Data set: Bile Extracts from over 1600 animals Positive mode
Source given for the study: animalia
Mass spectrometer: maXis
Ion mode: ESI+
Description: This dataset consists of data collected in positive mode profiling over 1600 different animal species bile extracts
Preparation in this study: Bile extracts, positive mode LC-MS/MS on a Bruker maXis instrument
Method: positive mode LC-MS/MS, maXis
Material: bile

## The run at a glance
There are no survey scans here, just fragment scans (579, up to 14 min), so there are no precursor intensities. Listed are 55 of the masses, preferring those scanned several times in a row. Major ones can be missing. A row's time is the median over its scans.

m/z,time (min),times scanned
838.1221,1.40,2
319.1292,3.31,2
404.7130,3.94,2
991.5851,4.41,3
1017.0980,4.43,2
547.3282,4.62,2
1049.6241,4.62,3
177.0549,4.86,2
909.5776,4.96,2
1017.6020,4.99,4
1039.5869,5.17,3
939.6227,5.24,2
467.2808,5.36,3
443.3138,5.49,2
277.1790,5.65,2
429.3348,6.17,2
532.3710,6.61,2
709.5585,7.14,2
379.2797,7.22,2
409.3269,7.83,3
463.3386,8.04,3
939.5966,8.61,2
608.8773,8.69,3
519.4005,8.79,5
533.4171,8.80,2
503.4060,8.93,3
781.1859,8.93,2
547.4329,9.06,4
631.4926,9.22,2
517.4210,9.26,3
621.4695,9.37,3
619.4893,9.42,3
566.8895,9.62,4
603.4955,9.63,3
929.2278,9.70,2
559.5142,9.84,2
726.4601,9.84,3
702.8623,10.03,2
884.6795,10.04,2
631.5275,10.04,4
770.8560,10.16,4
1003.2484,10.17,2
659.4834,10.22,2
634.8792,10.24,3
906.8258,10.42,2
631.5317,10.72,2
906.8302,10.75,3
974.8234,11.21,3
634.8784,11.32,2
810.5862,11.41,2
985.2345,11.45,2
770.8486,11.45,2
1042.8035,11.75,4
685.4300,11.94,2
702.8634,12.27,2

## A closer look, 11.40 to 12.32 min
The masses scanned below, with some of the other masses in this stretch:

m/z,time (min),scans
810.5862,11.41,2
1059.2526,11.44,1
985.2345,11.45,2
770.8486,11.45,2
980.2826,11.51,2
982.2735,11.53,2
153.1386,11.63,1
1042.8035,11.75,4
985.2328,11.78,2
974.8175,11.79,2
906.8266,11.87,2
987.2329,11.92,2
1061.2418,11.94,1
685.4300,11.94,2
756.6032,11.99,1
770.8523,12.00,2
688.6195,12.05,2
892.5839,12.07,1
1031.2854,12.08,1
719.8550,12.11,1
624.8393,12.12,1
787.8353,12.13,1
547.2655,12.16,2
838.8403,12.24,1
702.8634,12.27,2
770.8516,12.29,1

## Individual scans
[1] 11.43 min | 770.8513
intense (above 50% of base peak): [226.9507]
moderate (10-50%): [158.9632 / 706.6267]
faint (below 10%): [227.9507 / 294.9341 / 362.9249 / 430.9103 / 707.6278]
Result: Reads as salt cluster ion. Confidence 0.90.

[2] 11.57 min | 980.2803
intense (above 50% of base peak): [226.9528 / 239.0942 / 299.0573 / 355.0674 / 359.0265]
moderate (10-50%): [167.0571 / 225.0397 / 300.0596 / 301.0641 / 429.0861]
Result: Reads as siloxane background ion. A better scan would help confirm this. Confidence 0.93.

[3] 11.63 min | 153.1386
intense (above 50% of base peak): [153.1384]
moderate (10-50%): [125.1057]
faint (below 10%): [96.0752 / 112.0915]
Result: The ion is C9H17N2+.

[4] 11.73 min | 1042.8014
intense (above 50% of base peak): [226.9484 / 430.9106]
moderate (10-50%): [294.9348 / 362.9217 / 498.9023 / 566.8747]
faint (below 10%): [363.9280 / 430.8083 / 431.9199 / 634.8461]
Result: Reads as salt cluster ion. Confidence 0.95.

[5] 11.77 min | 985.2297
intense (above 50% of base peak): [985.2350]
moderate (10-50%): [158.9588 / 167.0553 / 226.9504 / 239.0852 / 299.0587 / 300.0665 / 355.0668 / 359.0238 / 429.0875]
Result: Reads as siloxane background ion. A better scan would help confirm this. Confidence 0.93.

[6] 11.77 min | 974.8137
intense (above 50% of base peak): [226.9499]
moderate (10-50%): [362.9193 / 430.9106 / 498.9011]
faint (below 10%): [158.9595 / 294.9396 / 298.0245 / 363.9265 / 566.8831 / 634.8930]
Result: Reads as salt cluster ion. Confidence 0.65.

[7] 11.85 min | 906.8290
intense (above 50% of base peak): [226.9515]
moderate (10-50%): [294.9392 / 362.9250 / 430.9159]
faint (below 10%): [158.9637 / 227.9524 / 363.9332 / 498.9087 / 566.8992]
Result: Reads as salt cluster ion. Confidence 0.90.

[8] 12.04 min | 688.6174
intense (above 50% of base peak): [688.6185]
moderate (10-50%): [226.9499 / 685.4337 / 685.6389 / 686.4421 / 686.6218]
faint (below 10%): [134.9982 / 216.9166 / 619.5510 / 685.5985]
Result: Best ion formula, uncertain: C42H83NNaO4+. Another ion of the same compound would help confirm this.

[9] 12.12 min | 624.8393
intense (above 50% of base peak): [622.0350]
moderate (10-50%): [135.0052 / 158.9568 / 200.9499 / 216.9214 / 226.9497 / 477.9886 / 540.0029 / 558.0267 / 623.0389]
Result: Reads as inorganic or metal-containing ion. A better scan would help confirm this. Confidence 0.78.

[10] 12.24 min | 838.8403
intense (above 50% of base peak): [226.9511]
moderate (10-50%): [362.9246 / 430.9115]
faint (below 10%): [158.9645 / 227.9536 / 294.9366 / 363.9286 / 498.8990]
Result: Reads as salt cluster ion. Confidence 0.89.

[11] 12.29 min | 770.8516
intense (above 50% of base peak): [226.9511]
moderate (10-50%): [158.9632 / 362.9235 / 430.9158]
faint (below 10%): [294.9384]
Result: Reads as salt cluster ion. Confidence 0.90.

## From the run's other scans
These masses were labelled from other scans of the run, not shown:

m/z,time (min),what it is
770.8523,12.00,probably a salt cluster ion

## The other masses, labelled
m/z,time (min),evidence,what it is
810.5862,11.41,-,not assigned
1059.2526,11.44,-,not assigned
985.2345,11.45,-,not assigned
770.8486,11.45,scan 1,probably a salt cluster ion
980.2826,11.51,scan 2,probably a siloxane background ion
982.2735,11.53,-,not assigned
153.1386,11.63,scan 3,probably C9H17N2+
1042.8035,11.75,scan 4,probably a salt cluster ion
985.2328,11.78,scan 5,probably a siloxane background ion
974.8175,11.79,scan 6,probably a salt cluster ion
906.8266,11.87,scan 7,probably a salt cluster ion
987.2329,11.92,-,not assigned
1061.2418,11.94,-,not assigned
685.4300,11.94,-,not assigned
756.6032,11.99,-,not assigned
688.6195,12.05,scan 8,tentatively C42H83NNaO4+
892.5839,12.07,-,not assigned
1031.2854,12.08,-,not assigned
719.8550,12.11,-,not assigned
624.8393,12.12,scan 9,probably an inorganic or metal-containing ion
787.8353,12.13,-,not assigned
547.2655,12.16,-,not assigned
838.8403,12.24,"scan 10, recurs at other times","probably a salt cluster ion (perhaps background, or a peak's tail)"
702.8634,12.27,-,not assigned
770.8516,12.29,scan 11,probably a salt cluster ion